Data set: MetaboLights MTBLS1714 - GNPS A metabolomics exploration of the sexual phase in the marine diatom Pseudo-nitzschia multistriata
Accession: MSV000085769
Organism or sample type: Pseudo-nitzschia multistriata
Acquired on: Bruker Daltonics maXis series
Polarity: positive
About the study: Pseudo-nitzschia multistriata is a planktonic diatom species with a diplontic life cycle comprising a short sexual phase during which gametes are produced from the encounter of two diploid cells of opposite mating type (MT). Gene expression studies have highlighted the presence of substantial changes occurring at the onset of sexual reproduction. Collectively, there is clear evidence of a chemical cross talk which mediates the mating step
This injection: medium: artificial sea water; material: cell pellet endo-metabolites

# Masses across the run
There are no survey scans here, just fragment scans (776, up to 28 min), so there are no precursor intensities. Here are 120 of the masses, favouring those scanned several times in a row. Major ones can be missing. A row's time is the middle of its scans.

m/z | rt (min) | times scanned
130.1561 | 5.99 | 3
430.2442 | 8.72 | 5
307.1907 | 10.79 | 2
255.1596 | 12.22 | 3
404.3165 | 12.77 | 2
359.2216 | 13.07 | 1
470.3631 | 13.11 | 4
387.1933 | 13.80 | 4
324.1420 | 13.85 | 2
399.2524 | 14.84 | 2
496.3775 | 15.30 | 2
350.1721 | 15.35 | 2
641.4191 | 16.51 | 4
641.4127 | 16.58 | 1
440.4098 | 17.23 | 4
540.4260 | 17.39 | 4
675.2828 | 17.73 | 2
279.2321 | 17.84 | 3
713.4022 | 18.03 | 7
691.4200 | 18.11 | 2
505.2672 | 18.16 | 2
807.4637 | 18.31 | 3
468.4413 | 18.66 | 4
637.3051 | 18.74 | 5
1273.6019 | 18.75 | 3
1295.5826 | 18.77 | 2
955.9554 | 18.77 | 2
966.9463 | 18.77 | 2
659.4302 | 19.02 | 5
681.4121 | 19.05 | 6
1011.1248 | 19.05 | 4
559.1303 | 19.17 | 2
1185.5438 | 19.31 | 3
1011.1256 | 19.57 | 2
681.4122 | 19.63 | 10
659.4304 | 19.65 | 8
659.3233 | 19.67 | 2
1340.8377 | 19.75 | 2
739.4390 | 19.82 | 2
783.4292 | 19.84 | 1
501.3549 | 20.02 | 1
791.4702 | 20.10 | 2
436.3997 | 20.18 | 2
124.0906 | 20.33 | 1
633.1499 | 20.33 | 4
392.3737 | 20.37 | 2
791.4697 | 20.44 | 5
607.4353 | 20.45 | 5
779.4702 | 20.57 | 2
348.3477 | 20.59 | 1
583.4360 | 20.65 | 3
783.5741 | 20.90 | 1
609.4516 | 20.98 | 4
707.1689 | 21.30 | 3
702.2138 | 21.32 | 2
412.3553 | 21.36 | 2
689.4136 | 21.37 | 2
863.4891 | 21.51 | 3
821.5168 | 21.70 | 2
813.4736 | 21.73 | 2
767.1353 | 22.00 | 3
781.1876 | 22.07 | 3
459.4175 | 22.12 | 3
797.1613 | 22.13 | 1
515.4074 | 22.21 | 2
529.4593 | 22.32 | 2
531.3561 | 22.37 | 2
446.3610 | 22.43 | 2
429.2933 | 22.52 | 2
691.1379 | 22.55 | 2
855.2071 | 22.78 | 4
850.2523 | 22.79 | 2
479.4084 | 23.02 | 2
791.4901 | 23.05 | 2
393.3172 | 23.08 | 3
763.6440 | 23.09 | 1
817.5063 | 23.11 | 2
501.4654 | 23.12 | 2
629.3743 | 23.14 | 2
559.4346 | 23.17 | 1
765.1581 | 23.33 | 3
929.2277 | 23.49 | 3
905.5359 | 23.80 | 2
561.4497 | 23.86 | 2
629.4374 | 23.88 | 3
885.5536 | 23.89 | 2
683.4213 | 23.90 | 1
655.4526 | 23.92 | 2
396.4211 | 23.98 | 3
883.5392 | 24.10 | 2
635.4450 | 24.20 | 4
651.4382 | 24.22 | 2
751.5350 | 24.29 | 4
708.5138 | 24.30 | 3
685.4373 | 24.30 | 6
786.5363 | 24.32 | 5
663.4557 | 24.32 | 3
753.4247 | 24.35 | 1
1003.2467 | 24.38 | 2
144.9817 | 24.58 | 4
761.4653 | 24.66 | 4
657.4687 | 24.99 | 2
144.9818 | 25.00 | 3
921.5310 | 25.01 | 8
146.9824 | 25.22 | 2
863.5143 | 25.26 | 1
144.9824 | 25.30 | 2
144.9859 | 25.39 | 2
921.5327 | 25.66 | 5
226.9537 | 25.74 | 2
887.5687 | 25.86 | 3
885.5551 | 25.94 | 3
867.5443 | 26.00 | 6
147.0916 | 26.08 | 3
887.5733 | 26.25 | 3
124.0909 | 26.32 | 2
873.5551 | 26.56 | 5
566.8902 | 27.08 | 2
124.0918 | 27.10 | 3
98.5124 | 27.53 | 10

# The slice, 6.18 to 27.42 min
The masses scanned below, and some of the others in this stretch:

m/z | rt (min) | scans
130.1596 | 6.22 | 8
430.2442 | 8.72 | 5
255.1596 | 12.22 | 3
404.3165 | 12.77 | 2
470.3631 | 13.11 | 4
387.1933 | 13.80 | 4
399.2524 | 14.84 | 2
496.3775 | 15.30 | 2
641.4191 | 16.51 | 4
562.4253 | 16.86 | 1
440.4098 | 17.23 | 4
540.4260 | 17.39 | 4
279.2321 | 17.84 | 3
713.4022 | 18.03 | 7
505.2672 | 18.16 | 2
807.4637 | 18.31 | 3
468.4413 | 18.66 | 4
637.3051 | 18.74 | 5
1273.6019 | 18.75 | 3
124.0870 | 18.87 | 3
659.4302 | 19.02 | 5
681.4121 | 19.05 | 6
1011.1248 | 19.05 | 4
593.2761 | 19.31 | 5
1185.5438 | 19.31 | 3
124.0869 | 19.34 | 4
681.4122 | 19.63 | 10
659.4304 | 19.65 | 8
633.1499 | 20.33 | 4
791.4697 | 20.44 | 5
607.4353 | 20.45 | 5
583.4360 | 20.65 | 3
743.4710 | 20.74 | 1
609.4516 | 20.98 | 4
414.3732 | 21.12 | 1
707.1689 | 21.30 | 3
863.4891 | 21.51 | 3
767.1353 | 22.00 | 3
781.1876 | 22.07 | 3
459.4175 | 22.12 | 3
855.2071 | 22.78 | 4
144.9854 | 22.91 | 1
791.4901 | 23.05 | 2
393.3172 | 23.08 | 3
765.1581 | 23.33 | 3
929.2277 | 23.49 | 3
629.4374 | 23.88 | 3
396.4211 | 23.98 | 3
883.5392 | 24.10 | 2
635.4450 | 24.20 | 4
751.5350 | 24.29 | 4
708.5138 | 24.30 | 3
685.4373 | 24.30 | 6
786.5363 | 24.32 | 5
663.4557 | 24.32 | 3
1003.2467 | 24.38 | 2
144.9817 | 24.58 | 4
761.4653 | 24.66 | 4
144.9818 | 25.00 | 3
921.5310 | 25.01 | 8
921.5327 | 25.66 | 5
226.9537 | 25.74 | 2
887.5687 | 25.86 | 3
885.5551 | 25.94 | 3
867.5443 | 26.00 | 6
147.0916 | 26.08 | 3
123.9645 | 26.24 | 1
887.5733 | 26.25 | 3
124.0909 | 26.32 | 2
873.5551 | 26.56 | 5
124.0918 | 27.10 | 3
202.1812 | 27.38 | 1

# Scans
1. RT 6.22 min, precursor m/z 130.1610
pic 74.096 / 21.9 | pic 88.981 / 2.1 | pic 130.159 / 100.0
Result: Composition C8H20N+; not identified further. Class: Organonitrogen compounds.
Fragment ions:
  74.096 C4H12N+ (loss of C4H8)
  130.159 C8H20N+ (precursor)

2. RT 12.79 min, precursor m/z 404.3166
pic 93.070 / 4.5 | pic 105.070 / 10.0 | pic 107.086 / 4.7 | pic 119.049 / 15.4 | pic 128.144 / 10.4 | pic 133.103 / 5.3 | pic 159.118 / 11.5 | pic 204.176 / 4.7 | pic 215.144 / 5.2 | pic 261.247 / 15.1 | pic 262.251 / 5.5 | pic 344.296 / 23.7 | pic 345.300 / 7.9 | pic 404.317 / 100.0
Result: Likely formula C25H41NO3 ([M+H]+, ion C25H42NO3+).
Fragment ions:
  93.070 C7H9+
  105.070 C8H9+
  107.086 C8H11+
  119.049 C8H7O+
  128.144 C8H18N+
  204.176 C14H22N+
  215.144 C15H19O+
  344.296 C23H38NO+ (loss of C2H4O2)
  404.317 C25H42NO3+ (precursor)

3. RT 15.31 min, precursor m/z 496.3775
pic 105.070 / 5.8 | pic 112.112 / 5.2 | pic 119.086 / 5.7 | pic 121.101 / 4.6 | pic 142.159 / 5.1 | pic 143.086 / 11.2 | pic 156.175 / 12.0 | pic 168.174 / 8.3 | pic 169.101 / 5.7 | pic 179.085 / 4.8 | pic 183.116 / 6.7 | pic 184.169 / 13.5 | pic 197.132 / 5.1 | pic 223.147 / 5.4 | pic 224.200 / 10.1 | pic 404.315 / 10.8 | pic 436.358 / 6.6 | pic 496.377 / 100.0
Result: Best ion formula, uncertain: C32H50NO3+.
Fragment ions:
  105.070 C8H9+
  112.112 C7H14N+
  119.086 C9H11+
  121.101 C9H13+
  142.159 C9H20N+
  143.086 C11H11+
  156.175 C10H22N+
  168.174 C11H22N+
  169.101 C13H13+
  179.085 C14H11+
  183.116 C14H15+
  184.169 C11H22NO+
  197.132 C15H17+
  224.200 C14H26NO+
  404.315 C25H42NO3+ (loss of C7H8)
  436.358 C30H46NO+ (loss of C2H4O2)
  496.377 C32H50NO3+ (precursor)

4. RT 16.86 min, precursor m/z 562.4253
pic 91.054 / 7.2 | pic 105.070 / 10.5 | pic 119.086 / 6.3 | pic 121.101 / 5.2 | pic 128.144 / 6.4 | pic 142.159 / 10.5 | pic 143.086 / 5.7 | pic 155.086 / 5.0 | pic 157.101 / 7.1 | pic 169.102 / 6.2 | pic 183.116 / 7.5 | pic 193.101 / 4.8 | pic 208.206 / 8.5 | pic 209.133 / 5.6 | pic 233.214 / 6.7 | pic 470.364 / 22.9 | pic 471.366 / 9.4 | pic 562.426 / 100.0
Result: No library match. Formula candidates: C37H56NO3+, score 0.71. If C37H56NO3+: fragment formulas: 470.364 C30H48NO3+, 209.133 C16H17+, 208.206 C14H26N+, 193.101 C15H13+, 183.116 C14H15+, 169.102 C13H13+, 157.101 C12H13+, 155.086 C12H11+, 143.086 C11H11+, 142.159 C9H20N+, 128.144 C8H18N+, 121.101 C9H13+, 119.086 C9H11+, 105.070 C8H9+, 91.054 C7H7+.

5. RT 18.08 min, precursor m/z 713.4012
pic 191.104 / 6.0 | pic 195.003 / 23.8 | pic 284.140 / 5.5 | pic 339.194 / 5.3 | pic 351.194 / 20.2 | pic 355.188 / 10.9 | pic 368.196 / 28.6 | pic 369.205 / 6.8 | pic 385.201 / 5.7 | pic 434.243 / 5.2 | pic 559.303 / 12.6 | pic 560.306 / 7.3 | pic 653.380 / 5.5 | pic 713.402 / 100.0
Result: Best ion formula, uncertain: C42H58NaO8+. A better scan would help confirm this.
Fragment ions:
  191.104 C10H16NaO2+
  339.194 C20H28NaO3+
  351.194 C21H28NaO3+
  355.188 C20H28NaO4+
  368.196 C21H29NaO4+•
  434.243 C26H35NaO4+•
  559.303 C33H44NaO6+
  653.380 C40H54NaO6+ (loss of C2H4O2)
  713.402 C42H58NaO8+ (precursor)

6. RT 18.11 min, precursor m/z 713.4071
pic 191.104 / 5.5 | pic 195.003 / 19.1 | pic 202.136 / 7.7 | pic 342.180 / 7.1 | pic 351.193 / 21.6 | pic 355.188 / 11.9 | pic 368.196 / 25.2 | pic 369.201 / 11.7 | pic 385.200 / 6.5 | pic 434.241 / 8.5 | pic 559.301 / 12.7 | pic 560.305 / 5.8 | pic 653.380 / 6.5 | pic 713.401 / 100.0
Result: Best ion formula, uncertain: C42H58NaO8+.
Fragment ions:
  191.104 C10H16NaO2+
  202.136 C14H18O+•
  342.180 C19H27NaO4+•
  351.193 C21H28NaO3+
  355.188 C20H28NaO4+
  368.196 C21H29NaO4+•
  559.301 C33H44NaO6+
  653.380 C40H54NaO6+ (loss of C2H4O2)
  713.401 C42H58NaO8+ (precursor)

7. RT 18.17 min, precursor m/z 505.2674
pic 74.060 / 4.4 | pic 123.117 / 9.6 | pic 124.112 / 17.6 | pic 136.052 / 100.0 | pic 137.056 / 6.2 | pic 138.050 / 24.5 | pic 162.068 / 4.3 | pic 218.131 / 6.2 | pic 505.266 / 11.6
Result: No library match. No formula scored well. Low-mass fragments fit 124.112 C8H14N+, 123.117 C9H15+.

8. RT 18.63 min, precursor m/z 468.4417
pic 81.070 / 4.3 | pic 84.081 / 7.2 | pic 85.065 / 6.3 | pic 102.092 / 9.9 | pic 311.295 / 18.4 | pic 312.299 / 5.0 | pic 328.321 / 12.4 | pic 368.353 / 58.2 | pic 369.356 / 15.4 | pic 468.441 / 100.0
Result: Tentatively CCCCCCCCCCCCCCCCCC(=O)OCCN1C(C)(C)CC(O)CC1(C)C or a related isomer (C29H57NO3, [M+H]+). Class: Fatty Acyls.
Fragment ions:
  81.070 C6H9+
  84.081 C5H10N+
  85.065 C5H9O+
  102.092 C5H12NO+
  311.295 C20H39O2+
  328.321 C20H42NO2+
  368.353 C23H46NO2+
  468.441 C29H58NO3+ (precursor)

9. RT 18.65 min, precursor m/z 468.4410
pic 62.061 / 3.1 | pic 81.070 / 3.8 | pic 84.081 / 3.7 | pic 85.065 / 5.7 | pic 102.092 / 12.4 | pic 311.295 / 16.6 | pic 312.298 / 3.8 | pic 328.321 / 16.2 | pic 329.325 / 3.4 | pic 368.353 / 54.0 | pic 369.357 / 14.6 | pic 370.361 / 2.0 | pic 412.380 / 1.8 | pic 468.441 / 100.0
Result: Tentatively CCCCCCCCCCCCCCCCCC(=O)OCCN1C(C)(C)CC(O)CC1(C)C or a related isomer (C29H57NO3, [M+H]+).
Fragment ions:
  62.061 C2H8NO+
  81.070 C6H9+
  84.081 C5H10N+
  85.065 C5H9O+
  102.092 C5H12NO+
  311.295 C20H39O2+
  328.321 C20H42NO2+
  368.353 C23H46NO2+
  468.441 C29H58NO3+ (precursor)

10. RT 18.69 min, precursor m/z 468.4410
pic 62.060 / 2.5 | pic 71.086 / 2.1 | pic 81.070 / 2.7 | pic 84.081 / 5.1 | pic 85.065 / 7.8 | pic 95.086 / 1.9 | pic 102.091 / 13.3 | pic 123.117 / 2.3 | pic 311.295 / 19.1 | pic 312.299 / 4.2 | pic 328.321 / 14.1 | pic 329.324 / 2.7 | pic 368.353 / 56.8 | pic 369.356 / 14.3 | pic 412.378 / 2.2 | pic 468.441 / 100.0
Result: Tentatively CCCCCCCCCCCCCCCCCC(=O)OCCN1C(C)(C)CC(O)CC1(C)C or a related isomer (C29H57NO3, [M+H]+). Class: Fatty Acyls.
Fragment ions:
  62.060 C2H8NO+
  81.070 C6H9+
  84.081 C5H10N+
  85.065 C5H9O+
  102.091 C5H12NO+
  123.117 C9H15+
  311.295 C20H39O2+
  328.321 C20H42NO2+
  368.353 C23H46NO2+
  468.441 C29H58NO3+ (precursor)

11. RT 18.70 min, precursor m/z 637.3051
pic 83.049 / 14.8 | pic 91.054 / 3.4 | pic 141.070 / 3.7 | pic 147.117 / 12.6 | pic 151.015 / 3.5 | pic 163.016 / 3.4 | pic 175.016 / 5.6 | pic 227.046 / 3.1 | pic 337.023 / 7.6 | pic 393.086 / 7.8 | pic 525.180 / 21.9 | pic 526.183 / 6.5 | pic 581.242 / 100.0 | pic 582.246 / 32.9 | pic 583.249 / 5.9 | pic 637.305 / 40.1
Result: Best ion formula, uncertain: C33H51O8P2+.
Fragment ions:
  83.049 C5H7O+
  147.117 C11H15+
  175.016 C6H8O4P+
  337.023 C11H15O8P2+
  393.086 C15H23O8P2+
  525.180 C25H35O8P2+
  581.242 C29H43O8P2+ (loss of C4H8)
  637.305 C33H51O8P2+ (precursor)

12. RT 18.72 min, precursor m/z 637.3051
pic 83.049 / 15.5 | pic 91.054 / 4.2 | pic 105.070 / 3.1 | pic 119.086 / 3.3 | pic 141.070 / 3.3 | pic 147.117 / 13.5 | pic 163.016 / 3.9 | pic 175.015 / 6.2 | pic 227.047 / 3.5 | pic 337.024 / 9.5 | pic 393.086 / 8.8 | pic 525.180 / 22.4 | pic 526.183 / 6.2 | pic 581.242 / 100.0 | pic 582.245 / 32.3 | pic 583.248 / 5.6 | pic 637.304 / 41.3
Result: Best ion formula, uncertain: C33H51O8P2+.
Fragment ions:
  83.049 C5H7O+
  91.054 C7H7+
  147.117 C11H15+
  175.015 C6H8O4P+
  337.024 C11H15O8P2+
  393.086 C15H23O8P2+
  525.180 C25H35O8P2+
  581.242 C29H43O8P2+ (loss of C4H8)
  637.304 C33H51O8P2+ (precursor)

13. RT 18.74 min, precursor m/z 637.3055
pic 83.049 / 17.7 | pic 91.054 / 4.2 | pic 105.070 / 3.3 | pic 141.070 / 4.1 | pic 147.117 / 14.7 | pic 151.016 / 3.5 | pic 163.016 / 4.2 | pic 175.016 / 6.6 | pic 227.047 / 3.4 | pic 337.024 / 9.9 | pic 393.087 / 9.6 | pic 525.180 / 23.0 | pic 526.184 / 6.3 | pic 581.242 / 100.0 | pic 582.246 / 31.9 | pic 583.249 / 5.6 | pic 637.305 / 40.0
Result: Best ion formula, uncertain: C33H51O8P2+.
Fragment ions:
  83.049 C5H7O+
  91.054 C7H7+
  141.070 C11H9+
  147.117 C11H15+
  163.016 C5H8O4P+
  175.016 C6H8O4P+
  337.024 C11H15O8P2+
  393.087 C15H23O8P2+
  525.180 C25H35O8P2+
  581.242 C29H43O8P2+ (loss of C4H8)
  637.305 C33H51O8P2+ (precursor)

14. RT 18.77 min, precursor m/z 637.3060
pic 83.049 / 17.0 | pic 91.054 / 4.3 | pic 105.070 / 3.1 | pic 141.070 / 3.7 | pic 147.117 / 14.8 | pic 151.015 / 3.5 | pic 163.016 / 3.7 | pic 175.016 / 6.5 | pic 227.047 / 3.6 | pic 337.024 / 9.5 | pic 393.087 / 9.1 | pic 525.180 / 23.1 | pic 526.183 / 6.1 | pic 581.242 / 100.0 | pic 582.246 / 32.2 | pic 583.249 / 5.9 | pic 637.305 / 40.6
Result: Best ion formula, uncertain: C33H51O8P2+.
Fragment ions:
  83.049 C5H7O+
  91.054 C7H7+
  147.117 C11H15+
  175.016 C6H8O4P+
  337.024 C11H15O8P2+
  393.087 C15H23O8P2+
  525.180 C25H35O8P2+
  581.242 C29H43O8P2+ (loss of C4H8)
  637.305 C33H51O8P2+ (precursor)

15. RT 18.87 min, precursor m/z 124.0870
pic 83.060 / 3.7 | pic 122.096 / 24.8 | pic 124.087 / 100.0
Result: Best ion formula, uncertain: C6H10N3+.

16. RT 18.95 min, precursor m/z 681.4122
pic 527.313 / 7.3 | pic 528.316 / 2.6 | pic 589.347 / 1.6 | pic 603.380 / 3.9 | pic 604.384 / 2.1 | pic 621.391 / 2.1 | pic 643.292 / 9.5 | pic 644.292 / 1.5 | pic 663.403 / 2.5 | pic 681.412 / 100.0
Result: Composition C42H58NaO6+; not identified further.

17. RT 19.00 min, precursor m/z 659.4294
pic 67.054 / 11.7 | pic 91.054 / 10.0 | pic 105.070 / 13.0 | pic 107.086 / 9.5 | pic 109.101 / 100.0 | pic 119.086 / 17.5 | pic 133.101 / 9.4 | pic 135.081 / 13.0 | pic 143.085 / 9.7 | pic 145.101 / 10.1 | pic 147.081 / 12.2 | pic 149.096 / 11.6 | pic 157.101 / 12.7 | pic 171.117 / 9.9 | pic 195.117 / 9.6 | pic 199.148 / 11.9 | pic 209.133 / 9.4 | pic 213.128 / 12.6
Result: [M+H]+ of Fucoxanthin (C42H58O6); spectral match. CC(=O)OC1CC(C)(C)C(=C=CC(C)=CC=CC(C)=CC=CC=C(C)C=CC=C(C)C(=O)CC23OC2(C)CC(O)CC3(C)C)C(C)(O)C1. (Lipids and lipid-like molecules > Prenol lipids).
Fragment ions:
  67.054 C5H7+
  105.070 C8H9+
  107.086 C8H11+
  109.101 C8H13+
  119.086 C9H11+
  133.101 C10H13+
  135.081 C9H11O+
  143.085 C11H11+
  145.101 C11H13+
  147.081 C10H11O+
  149.096 C10H13O+
  157.101 C12H13+
  171.117 C13H15+
  195.117 C15H15+
  199.148 C15H19+
  209.133 C16H17+
  213.128 C15H17O+

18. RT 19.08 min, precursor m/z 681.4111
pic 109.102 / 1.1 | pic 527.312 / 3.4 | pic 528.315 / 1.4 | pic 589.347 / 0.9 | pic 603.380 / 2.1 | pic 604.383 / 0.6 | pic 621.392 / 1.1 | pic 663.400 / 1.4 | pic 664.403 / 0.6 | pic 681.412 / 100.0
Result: Elutes with scan 17, and together they fit one molecule, C42H58O6, as [M+H]+ there and [M+Na]+ here. [M+Na]+ of C42H58O6, probably Fucoxanthin, CC(=O)OC1CC(C)(C)C(=C=CC(C)=CC=CC(C)=CC=CC=C(C)C=CC=C(C)C(=O)CC23OC2(C)CC(O)CC3(C)C)C(C)(O)C1. Class: Prenol lipids.
Chance of each structure for C42H58O6 [M+Na]+:
  Fucoxanthin, CC(=O)OC1CC(C)(C)C(=C=CC(C)=CC=CC(C)=CC=CC=C(C)C=CC=C(C)C(=O)CC23OC2(C)CC(O)CC3(C)C)C(C)(O)C1 (0.80)
  CC(=O)OC1CC(C)(C)C2(C=CC(C)=CC=CC(C)=CC=CC=C(C)C=CC=C(C)C(=O)CC34OC3(C)CC(O)CC4(C)C)OC2(C)C1 (0.03)
  something else (0.17)
Fragment ions:
  109.102 C8H13+
  527.312 C33H44NaO4+
  603.380 C40H52NaO3+ (loss of C2H6O3)
  621.392 C40H54NaO4+ (loss of C2H4O2)
  663.400 C42H56NaO5+ (loss of H2O)
  681.412 C42H58NaO6+ (precursor)

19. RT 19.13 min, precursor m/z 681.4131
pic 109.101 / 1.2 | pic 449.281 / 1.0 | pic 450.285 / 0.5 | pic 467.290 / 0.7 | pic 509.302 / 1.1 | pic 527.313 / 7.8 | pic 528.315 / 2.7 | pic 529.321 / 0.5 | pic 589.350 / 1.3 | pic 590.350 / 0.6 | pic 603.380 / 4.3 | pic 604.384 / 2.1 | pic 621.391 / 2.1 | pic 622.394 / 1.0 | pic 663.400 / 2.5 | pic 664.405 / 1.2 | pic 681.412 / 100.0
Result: Comes out with scan 17, and the two masses fit one molecule, C42H58O6, as [M+H]+ there and [M+Na]+ here. [M+Na]+ of C42H58O6, probably Fucoxanthin, CC(=O)OC1CC(C)(C)C(=C=CC(C)=CC=CC(C)=CC=CC=C(C)C=CC=C(C)C(=O)CC23OC2(C)CC(O)CC3(C)C)C(C)(O)C1.
Chance of each structure for C42H58O6 [M+Na]+:
  Fucoxanthin, CC(=O)OC1CC(C)(C)C(=C=CC(C)=CC=CC(C)=CC=CC=C(C)C=CC=C(C)C(=O)CC23OC2(C)CC(O)CC3(C)C)C(C)(O)C1 (0.81)
  CC(=O)OC1CC(C)(C)C2(C=CC(C)=CC=CC(C)=CC=CC=C(C)C=CC=C(C)C(=O)CC34OC3(C)CC(O)CC4(C)C)OC2(C)C1 (0.03)
  something else (0.16)
Fragment ions:
  109.101 C8H13+
  449.281 C31H38NaO+
  509.302 C33H42NaO3+
  527.313 C33H44NaO4+
  603.380 C40H52NaO3+ (loss of C2H6O3)
  621.391 C40H54NaO4+ (loss of C2H4O2)
  663.400 C42H56NaO5+ (loss of H2O)
  681.412 C42H58NaO6+ (precursor)

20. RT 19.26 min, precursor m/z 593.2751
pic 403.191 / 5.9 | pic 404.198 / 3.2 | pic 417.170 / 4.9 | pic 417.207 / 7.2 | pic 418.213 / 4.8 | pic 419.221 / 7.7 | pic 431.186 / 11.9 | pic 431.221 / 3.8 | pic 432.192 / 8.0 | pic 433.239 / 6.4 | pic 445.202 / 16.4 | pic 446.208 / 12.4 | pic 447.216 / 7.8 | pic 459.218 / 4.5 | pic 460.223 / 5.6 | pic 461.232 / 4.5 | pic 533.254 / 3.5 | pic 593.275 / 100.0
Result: Likely formula C35H36N4O5 ([M+H]+, ion C35H37N4O5+). Class: Tetrapyrroles and derivatives.
Fragment ions:
  404.198 C24H26N3O3+
  418.213 C25H28N3O3+
  419.221 C27H31O4+
  431.221 C28H31O4+
  432.192 C25H26N3O4+
  446.208 C26H28N3O4+
  460.223 C27H30N3O4+
  461.232 C29H33O5+
  533.254 C33H33N4O3+ (loss of C2H4O2)
  593.275 C35H37N4O5+ (precursor)

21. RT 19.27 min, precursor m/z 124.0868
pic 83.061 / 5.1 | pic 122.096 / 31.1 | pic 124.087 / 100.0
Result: Best ion formula, uncertain: C6H10N3+.

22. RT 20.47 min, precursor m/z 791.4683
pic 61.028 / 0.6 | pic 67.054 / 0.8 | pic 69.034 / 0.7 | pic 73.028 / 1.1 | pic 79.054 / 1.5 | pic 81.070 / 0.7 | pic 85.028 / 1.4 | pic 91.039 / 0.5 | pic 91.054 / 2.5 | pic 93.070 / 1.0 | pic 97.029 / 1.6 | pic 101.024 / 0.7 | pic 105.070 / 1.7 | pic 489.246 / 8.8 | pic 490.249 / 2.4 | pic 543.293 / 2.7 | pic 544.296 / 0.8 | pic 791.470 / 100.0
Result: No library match. No formula scored well. Low-mass fragments fit 105.070 C8H9+, 101.024 C4H5O3+, 97.029 C5H5O2+, 93.070 C7H9+, 91.054 C7H7+, 91.039 C3H7O3+, 85.028 C4H5O2+, 81.070 C6H9+, 79.054 C6H7+, 73.028 C3H5O2+, 69.034 C4H5O+, 67.054 C5H7+, 61.028 C2H5O2+. Commonly read as 91.054 (benzyl or tropylium), though other structures fit.

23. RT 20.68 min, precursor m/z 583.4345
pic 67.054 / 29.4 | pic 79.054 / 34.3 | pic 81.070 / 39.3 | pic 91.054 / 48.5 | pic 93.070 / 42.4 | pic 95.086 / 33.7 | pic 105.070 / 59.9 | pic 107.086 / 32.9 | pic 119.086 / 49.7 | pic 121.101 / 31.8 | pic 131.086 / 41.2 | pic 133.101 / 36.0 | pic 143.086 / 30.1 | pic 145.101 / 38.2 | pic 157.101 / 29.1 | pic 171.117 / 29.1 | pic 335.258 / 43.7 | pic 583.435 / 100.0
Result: Best ion formula, uncertain: C37H59O5+.
Fragment ions:
  67.054 C5H7+
  79.054 C6H7+
  81.070 C6H9+
  91.054 C7H7+
  93.070 C7H9+
  95.086 C7H11+
  105.070 C8H9+
  107.086 C8H11+
  119.086 C9H11+
  121.101 C9H13+
  131.086 C10H11+
  133.101 C10H13+
  143.086 C11H11+
  145.101 C11H13+
  157.101 C12H13+
  171.117 C13H15+
  335.258 C21H35O3+
  583.435 C37H59O5+ (precursor)

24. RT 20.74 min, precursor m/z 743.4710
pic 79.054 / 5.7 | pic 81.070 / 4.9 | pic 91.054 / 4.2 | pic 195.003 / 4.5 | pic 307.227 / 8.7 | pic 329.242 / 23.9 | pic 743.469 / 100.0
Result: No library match. No formula scored well. Low-mass fragments fit 91.054 C7H7+, 81.070 C6H9+, 79.054 C6H7+. Commonly read as 91.054 (benzyl or tropylium), though other structures fit.

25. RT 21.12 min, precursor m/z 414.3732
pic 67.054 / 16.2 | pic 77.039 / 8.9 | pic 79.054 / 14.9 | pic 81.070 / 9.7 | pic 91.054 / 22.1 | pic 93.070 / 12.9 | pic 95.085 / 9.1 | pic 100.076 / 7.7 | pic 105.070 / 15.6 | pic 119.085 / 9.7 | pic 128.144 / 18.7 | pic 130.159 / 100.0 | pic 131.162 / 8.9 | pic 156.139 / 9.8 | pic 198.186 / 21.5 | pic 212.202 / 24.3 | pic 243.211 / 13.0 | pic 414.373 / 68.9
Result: Likely formula C28H47NO ([M+H]+, ion C28H48NO+).
Chance of each structure for C28H47NO [M+H]+:
  CCC=CCC=CCC=CCC=CCC=CCCCC(=O)N(CCCC)CCCC (in silico) (0.14)
  CCC=CCC=CCC=CCC=CCC=CCCCC(=O)NCCCCCCCC (in silico) (0.06)
  something else (0.80)
Fragment ions:
  67.054 C5H7+
  77.039 C6H5+
  79.054 C6H7+
  81.070 C6H9+
  91.054 C7H7+
  93.070 C7H9+
  95.085 C7H11+
  100.076 C5H10NO+
  105.070 C8H9+
  119.085 C9H11+
  128.144 C8H18N+
  130.159 C8H20N+
  156.139 C9H18NO+
  198.186 C12H24NO+
  212.202 C13H26NO+
  243.211 C18H27+
  414.373 C28H48NO+ (precursor)

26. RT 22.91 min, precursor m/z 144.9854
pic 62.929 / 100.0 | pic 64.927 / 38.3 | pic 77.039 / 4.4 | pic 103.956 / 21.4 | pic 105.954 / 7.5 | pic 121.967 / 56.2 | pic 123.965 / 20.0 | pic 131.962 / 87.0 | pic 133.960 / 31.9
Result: Reads as inorganic or metal-containing ion.

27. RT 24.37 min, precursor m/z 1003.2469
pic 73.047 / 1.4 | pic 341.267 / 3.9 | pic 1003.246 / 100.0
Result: Reads as siloxane background ion. A better scan would help confirm this.

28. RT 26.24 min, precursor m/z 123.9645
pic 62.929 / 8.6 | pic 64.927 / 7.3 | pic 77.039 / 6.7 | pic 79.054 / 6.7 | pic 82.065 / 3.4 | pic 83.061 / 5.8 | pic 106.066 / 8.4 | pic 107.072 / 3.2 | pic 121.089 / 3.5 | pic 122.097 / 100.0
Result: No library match. No formula scored well.

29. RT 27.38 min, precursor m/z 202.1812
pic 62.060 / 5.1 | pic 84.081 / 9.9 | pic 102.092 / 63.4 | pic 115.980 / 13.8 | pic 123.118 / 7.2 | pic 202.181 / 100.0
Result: [M+H]+ of C11H23NO2, probably 4-Hydroxy-1-(2-hydroxyethyl)-2,2,6,6-tetramethylpiperidine, CC1(C)CC(O)CC(C)(C)N1CCO.
Chance of each structure for C11H23NO2 [M+H]+:
  4-Hydroxy-1-(2-hydroxyethyl)-2,2,6,6-tetramethylpiperidine, CC1(C)CC(O)CC(C)(C)N1CCO (0.80)
  something else (0.20)
Fragment ions:
  62.060 C2H8NO+
  84.081 C5H10N+ tetrahydropyridinium (piperidine type)
  102.092 C5H12NO+
  202.181 C11H24NO2+ (precursor)

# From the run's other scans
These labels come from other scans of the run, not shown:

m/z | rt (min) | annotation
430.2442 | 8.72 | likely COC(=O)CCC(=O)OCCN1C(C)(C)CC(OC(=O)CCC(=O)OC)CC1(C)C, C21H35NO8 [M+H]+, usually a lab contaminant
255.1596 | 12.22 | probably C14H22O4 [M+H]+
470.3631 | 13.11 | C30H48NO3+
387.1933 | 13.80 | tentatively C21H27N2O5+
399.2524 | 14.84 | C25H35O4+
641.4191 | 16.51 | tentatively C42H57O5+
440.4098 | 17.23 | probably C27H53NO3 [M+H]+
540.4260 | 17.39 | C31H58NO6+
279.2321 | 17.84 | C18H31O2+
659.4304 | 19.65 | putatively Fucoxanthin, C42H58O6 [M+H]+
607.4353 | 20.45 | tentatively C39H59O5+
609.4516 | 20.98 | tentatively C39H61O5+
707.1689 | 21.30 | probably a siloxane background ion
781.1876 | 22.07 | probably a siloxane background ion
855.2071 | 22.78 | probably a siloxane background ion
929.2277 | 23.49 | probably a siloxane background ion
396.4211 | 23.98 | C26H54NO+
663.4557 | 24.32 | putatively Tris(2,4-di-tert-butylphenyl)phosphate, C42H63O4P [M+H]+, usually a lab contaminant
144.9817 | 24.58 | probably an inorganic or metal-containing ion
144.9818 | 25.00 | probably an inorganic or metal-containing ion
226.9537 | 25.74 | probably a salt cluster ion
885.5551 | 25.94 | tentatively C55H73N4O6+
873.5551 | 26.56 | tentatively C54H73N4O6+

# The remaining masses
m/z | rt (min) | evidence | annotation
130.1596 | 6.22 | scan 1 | C8H20N+
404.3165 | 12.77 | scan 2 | probably C25H41NO3 [M+H]+
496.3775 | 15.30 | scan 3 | tentatively C32H50NO3+
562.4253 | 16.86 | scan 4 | unlabelled
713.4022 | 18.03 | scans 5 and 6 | tentatively C42H58NaO8+
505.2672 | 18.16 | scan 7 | unlabelled
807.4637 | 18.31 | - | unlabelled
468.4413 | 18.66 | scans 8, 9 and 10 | tentatively CCCCCCCCCCCCCCCCCC(=O)OCCN1C(C)(C)CC(O)CC1(C)C or an isomer, C29H57NO3 [M+H]+, usually a lab contaminant
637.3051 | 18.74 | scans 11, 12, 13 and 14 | tentatively C33H51O8P2+
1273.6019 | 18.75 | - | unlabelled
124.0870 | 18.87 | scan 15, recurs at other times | tentatively C6H10N3+ (perhaps background, or a peak's tail)
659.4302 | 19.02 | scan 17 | putatively Fucoxanthin, C42H58O6 [M+H]+
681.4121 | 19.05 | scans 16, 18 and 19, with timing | probably [M+Na]+ of the molecule that gives 659.4302 (putatively Fucoxanthin)
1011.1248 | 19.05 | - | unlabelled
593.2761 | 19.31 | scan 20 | probably C35H36N4O5 [M+H]+
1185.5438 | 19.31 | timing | probably [2M+H]+ of the molecule that gives 593.2761 (C35H36N4O5)
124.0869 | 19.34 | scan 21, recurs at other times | tentatively C6H10N3+ (perhaps background, or a peak's tail)
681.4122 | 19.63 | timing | probably [M+Na]+ of the molecule that gives 659.4304 (putatively Fucoxanthin)
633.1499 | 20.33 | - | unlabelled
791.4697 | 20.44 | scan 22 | unlabelled
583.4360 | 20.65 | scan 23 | tentatively C37H59O5+
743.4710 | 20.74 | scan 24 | unlabelled
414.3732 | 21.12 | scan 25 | probably C28H47NO [M+H]+
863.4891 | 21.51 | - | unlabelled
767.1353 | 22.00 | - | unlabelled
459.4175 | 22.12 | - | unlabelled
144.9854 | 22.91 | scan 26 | probably an inorganic or metal-containing ion
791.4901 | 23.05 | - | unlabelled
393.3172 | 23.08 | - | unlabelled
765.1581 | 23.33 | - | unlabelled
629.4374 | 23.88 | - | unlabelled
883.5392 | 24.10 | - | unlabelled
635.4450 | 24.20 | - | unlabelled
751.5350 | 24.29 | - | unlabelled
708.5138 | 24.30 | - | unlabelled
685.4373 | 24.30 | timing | probably [M+Na]+ of the molecule that gives 663.4557 (putatively Tris(2,4-di-tert-butylphenyl)phosphate), usually a lab contaminant
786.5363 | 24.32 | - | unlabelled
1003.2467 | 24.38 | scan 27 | probably a siloxane background ion
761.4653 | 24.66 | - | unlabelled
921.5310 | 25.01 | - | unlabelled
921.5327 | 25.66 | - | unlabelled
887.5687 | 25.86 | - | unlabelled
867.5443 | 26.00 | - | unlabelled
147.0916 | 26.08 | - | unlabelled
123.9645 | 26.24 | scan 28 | unlabelled
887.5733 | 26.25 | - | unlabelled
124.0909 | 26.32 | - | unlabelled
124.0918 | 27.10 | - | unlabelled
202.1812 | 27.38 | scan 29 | likely 4-Hydroxy-1-(2-hydroxyethyl)-2,2,6,6-tetramethylpiperidine, C11H23NO2 [M+H]+, usually a lab contaminant

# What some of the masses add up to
- At 19.02 min, 2 masses probably come from one molecule, putatively Fucoxanthin (C42H58O6): 659.4302 [M+H]+ and 681.4121 [M+Na]+.
- At 19.31 min, 2 masses probably come from one molecule, C35H36N4O5: 593.2761 [M+H]+ and 1185.5438 [2M+H]+.
- At 19.65 min, 2 masses probably come from one molecule, putatively Fucoxanthin (C42H58O6): 659.4304 [M+H]+ and 681.4122 [M+Na]+.
- At 24.32 min, 2 masses probably come from one molecule, putatively Tris(2,4-di-tert-butylphenyl)phosphate (C42H63O4P), usually a lab contaminant: 663.4557 [M+H]+ and 685.4373 [M+Na]+.